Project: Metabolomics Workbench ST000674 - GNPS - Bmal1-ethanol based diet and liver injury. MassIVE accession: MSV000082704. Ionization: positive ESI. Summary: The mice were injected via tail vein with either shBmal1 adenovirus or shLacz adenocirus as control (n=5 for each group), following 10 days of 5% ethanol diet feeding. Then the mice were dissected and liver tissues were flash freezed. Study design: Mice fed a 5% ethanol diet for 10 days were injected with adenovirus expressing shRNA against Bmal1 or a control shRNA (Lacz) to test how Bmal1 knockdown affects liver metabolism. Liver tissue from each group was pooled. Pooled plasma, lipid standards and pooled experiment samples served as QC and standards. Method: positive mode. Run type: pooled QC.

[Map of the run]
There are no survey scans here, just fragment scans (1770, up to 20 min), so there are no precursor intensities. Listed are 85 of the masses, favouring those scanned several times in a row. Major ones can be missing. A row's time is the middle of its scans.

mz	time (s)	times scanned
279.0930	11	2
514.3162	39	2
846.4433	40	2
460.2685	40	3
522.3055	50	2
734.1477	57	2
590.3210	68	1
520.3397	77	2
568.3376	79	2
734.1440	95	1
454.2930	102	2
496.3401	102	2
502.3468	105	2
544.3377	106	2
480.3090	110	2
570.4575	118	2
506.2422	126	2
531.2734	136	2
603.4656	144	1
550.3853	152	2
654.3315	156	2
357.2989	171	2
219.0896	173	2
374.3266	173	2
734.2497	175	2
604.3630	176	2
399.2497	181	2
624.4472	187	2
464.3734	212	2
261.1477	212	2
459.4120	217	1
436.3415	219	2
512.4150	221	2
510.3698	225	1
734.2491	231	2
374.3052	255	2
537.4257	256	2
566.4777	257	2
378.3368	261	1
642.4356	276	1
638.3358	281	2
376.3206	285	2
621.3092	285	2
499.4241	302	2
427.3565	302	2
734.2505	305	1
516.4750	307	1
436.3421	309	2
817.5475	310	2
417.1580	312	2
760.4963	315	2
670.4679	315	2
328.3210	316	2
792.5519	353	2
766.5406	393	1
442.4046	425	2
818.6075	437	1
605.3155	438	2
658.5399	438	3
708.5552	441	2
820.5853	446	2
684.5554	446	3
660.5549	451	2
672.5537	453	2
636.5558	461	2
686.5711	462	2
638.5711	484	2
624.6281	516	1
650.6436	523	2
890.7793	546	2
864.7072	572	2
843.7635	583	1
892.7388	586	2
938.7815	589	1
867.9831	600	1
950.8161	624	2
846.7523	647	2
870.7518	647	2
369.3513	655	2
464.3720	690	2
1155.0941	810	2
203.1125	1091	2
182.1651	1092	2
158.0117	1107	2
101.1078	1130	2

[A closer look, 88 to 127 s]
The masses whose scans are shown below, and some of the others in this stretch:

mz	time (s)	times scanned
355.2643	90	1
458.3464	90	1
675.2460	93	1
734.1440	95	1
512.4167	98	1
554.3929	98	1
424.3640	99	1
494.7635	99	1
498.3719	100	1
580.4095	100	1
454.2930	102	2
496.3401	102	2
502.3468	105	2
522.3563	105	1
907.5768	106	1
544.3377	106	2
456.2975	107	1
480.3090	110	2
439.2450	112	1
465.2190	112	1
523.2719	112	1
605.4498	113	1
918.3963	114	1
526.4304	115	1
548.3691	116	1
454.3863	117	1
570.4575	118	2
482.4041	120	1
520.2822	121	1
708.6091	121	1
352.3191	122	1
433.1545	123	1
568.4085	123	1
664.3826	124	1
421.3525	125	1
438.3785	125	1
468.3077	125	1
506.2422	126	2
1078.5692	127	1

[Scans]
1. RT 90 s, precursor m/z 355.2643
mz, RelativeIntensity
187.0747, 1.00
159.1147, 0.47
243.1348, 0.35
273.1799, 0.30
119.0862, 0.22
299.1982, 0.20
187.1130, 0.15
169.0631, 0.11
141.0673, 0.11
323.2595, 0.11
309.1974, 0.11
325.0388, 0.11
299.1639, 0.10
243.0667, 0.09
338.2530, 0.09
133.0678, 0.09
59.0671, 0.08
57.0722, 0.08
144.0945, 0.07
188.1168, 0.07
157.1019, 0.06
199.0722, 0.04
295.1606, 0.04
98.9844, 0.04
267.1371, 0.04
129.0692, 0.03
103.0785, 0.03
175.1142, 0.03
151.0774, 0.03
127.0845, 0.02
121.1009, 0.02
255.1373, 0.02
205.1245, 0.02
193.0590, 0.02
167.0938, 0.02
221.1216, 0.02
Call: Tentative composition C24H35O2+. The call may need more than this one scan.

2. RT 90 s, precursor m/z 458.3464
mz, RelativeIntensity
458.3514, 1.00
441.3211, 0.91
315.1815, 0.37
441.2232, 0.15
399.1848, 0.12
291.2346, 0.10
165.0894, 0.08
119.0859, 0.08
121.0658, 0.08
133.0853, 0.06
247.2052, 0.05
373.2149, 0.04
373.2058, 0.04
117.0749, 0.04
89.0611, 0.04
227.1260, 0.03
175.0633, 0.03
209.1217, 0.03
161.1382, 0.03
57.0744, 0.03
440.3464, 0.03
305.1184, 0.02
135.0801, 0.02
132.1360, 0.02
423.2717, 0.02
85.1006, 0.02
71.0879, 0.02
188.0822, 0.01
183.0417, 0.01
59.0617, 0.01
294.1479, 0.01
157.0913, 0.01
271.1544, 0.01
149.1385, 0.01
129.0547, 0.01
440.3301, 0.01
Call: Precursor loses NH3 to 441.3211. Low-mass fragments fit 121.0658 C8H9O+, 119.0859 C9H11+.

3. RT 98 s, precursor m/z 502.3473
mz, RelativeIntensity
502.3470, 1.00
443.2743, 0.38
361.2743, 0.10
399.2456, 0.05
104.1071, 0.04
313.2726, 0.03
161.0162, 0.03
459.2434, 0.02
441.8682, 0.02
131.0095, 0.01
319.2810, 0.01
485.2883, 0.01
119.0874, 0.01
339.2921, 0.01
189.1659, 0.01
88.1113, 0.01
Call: Precursor loses C3H9N to 443.2743. Low-mass fragments fit 104.1071 C5H14NO+.

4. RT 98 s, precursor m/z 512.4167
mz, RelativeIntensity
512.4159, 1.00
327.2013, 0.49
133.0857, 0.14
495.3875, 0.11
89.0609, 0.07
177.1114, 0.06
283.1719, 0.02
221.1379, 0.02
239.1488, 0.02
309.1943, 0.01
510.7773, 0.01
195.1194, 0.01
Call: Ion C26H58NO8+, likely [M+NH4]+ of C26H54O8; structure open. Confidence 0.97. Likely class: Organooxygen compounds.
Chance of each structure for C26H54O8 [M+NH4]+:
  Dodecylheptaglycol, CCCCCCCCCCCCOCCOCCOCCOCCOCCOCCOCCO: 0.14
  CCCCCCCCCCC(C)OCCOCCOCCOCCOCCOCCOCCO (in silico): 0.07
  CCCCCCCC(CCCC)OCCOCCOCCOCCOCCOCCOCCO: 0.06
  not listed: 0.73

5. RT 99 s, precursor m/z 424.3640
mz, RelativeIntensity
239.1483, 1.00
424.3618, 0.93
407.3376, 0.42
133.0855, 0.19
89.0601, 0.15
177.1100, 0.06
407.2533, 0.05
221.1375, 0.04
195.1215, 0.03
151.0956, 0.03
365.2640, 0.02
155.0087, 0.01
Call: [M+NH4]+ of C22H46O6: Laureth-5, CCCCCCCCCCCCOCCOCCOCCOCCOCCO, or an isomer much like it. Confidence 0.95.
Chance of each structure for C22H46O6 [M+NH4]+:
  Laureth-5, CCCCCCCCCCCCOCCOCCOCCOCCOCCO: 0.39
  CCCCCCCCCCC(C)OCCOCCOCCOCCOCCO: 0.04
  not listed: 0.57

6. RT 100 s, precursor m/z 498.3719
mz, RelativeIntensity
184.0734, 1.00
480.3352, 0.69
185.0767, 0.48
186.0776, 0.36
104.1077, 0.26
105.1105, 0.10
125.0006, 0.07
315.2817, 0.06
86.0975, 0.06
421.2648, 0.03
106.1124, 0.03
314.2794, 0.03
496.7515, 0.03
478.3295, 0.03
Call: Low-mass fragments fit 104.1077 C5H14NO+, 86.0975 C5H12N+. Commonly read as 104.1077 (choline), though other structures fit.

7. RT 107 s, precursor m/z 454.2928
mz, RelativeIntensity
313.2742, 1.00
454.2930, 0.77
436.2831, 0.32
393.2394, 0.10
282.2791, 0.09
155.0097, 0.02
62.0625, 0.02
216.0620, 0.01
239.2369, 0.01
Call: Fragments: 436.2831 C21H43NO6P+, 393.2394 C19H38O6P+, 313.2742 C19H37O3+, 282.2791 C18H36NO+. Fragments are those of a lysophosphatidylethanolamine. Mass fits LPE 16:0, C21H44NO7P, as [M+H]+. The spectrum gives chain length, not branching or attachment site.

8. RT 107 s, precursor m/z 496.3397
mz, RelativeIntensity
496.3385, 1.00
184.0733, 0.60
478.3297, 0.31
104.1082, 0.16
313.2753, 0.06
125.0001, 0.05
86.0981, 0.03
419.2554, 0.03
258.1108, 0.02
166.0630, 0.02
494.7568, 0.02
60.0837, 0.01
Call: Fragments: 478.3297 C24H49NO6P+, 313.2753 C19H37O3+, 184.0733 C5H15NO4P+, 125.0001 C2H6O4P+. Fragments are those of a lysophosphatidylcholine. Mass fits LPC 16:0, C24H50NO7P, as [M+H]+.

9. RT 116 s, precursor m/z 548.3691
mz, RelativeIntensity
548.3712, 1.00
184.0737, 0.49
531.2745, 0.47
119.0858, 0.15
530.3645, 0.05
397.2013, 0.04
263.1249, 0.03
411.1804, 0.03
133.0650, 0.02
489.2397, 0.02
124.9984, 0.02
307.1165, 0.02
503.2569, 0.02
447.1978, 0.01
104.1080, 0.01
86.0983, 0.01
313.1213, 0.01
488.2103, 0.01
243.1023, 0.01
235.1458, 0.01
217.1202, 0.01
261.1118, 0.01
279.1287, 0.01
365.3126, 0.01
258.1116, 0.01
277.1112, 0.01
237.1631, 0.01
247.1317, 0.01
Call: A weak lead: LPC 20:2, C28H54NO7P, [M+H]+. Confidence 0.53.

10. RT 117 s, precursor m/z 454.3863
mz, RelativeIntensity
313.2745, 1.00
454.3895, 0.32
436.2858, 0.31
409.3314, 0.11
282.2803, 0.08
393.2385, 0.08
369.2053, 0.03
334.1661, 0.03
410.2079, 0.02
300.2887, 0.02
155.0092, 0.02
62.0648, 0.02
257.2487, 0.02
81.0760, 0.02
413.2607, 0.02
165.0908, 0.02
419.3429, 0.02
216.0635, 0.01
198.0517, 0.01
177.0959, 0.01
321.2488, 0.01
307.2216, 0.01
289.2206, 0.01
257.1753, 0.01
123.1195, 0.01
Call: Composition C27H52NO4+; not identified further. Confidence 0.94.

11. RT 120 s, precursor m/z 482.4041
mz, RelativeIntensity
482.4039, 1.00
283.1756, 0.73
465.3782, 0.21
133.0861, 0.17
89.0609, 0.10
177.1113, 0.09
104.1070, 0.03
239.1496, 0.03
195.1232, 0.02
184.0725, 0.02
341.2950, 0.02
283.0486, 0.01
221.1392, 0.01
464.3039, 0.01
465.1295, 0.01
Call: Ion C25H56NO7+, likely [M+NH4]+ of C25H52O7; structure open. Confidence 0.94. Likely class: Organooxygen compounds.
Chance of each structure for C25H52O7 [M+NH4]+:
  CCCCCCCCCCCCCOCCOCCOCCOCCOCCOCCO: 0.22
  CCCCCCCCCCCC(C)OCCOCCOCCOCCOCCOCCO (in silico): 0.10
  not listed: 0.68

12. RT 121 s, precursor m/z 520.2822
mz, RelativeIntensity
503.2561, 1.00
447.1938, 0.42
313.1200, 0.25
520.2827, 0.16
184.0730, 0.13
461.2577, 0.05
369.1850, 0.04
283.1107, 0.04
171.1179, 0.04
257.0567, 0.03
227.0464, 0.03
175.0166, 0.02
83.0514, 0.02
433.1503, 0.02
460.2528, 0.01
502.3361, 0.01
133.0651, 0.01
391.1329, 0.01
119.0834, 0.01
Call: Precursor loses NH3 to 503.2561. Ranked ion formulas (unconfirmed): C27H42N3O5S+ 0.31.

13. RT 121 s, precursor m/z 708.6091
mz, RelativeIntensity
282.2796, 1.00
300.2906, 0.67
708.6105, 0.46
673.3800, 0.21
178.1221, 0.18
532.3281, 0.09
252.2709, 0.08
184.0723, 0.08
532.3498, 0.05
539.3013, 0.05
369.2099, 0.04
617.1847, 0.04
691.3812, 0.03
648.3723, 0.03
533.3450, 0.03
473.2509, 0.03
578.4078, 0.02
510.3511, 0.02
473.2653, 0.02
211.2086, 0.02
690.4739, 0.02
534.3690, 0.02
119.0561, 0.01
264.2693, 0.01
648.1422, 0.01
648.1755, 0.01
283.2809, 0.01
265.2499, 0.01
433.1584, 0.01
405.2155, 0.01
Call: Ranked ion formulas (unconfirmed): C43H82NO6+ 0.15.

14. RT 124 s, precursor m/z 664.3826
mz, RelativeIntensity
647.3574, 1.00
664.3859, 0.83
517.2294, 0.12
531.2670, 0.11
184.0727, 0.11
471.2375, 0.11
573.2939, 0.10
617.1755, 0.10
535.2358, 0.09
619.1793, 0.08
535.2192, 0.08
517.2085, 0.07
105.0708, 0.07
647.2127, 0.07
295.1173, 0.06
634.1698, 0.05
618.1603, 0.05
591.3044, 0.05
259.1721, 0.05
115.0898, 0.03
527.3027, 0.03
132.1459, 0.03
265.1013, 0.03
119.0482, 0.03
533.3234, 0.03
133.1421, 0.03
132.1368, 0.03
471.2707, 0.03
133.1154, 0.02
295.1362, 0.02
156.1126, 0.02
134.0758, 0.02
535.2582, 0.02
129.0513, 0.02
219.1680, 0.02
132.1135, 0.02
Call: Precursor loses NH3 to 647.3574. Low-mass fragments fit 105.0708 C8H9+.

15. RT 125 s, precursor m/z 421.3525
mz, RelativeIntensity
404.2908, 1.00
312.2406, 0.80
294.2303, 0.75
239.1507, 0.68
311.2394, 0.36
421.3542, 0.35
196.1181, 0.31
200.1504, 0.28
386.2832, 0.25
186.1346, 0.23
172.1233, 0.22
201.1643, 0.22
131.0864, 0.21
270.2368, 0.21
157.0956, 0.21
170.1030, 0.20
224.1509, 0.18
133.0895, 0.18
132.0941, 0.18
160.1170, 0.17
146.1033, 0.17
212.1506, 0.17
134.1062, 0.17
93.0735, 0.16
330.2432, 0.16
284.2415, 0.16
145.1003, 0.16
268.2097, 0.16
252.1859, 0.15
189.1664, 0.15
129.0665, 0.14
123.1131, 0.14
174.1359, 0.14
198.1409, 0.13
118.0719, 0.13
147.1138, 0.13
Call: Composition C23H49O6+; not identified further. This ion alone may not settle the call.

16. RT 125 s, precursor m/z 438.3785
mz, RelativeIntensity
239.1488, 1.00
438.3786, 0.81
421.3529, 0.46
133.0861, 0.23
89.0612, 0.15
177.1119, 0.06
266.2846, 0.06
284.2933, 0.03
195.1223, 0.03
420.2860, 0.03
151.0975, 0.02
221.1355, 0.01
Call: Assigned product ions: 421.3529 C23H49O6+, 239.1488 C10H23O6+. Ion C23H52NO6+, likely [M+NH4]+ of C23H48O6; structure open. Confidence 0.98.
Chance of each structure for C23H48O6 [M+NH4]+:
  2-[2-[2-[2-(2-tridecoxyethoxy)ethoxy]ethoxy]ethoxy]ethanol, CCCCCCCCCCCCCOCCOCCOCCOCCOCCO: 0.20
  CCCCCCCCCCCC(C)OCCOCCOCCOCCOCCO (in silico): 0.08
  CC(C)CC(C)CCCC(C)CCOCCOCCOCCOCCOCCO: 0.03
  not listed: 0.69

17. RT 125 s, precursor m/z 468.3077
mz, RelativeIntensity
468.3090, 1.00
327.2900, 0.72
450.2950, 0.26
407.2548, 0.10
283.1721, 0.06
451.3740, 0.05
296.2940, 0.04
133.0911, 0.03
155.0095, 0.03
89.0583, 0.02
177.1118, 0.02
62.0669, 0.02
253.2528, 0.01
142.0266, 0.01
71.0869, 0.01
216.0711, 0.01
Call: [M+H]+ of LPE 17:0, C22H46NO7P (rule-based lipid annotation).

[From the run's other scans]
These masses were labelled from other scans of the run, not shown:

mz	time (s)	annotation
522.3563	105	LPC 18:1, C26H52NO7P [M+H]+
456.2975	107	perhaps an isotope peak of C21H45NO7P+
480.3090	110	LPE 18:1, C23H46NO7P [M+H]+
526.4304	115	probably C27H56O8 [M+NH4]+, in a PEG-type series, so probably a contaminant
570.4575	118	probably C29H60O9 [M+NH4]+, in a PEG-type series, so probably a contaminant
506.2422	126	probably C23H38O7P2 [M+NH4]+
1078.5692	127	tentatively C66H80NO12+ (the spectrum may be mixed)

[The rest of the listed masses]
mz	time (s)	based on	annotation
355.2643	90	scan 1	tentatively C24H35O2+
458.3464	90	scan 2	unknown
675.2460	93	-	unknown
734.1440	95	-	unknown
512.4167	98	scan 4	probably C26H54O8 [M+NH4]+
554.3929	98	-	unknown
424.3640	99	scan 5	Laureth-5 or an isomer, C22H46O6 [M+NH4]+, usually a lab contaminant
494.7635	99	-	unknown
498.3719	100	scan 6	unknown
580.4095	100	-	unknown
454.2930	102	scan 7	LPE 16:0, C21H44NO7P [M+H]+
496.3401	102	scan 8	LPC 16:0, C24H50NO7P [M+H]+
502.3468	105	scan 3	unknown
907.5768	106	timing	probably [2M+H]+ of the molecule that gives 454.2930 (LPE 16:0)
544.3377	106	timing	probably [M+Na]+ of the molecule that gives 522.3563 (LPC 18:1)
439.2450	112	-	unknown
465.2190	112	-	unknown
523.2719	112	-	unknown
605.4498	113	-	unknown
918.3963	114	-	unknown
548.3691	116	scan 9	tentatively LPC 20:2, C28H54NO7P [M+H]+
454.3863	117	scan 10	C27H52NO4+
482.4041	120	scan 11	probably C25H52O7 [M+NH4]+, in a PEG-type series, so probably a contaminant
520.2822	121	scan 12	unknown
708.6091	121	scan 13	unknown
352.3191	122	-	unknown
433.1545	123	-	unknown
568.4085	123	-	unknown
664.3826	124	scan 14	unknown
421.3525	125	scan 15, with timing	probably [M+H]+ of the molecule that gives 438.3785 (C23H48O6), in a PEG-type series, so probably a contaminant
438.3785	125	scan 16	probably C23H48O6 [M+NH4]+, in a PEG-type series, so probably a contaminant
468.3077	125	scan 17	LPE 17:0, C22H46NO7P [M+H]+

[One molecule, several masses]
- At 102 s, 2 masses probably come from one molecule, LPE 16:0 (C21H44NO7P): 454.2930 [M+H]+ and 907.5768 [2M+H]+.
- At 105 s, 2 masses probably come from one molecule, LPC 18:1 (C26H52NO7P): 522.3563 [M+H]+ and 544.3377 [M+Na]+.
- At 125 s, 2 masses probably come from one molecule, C23H48O6, in a PEG-type series, so probably a contaminant: 438.3785 [M+NH4]+ and 421.3525 [M+H]+.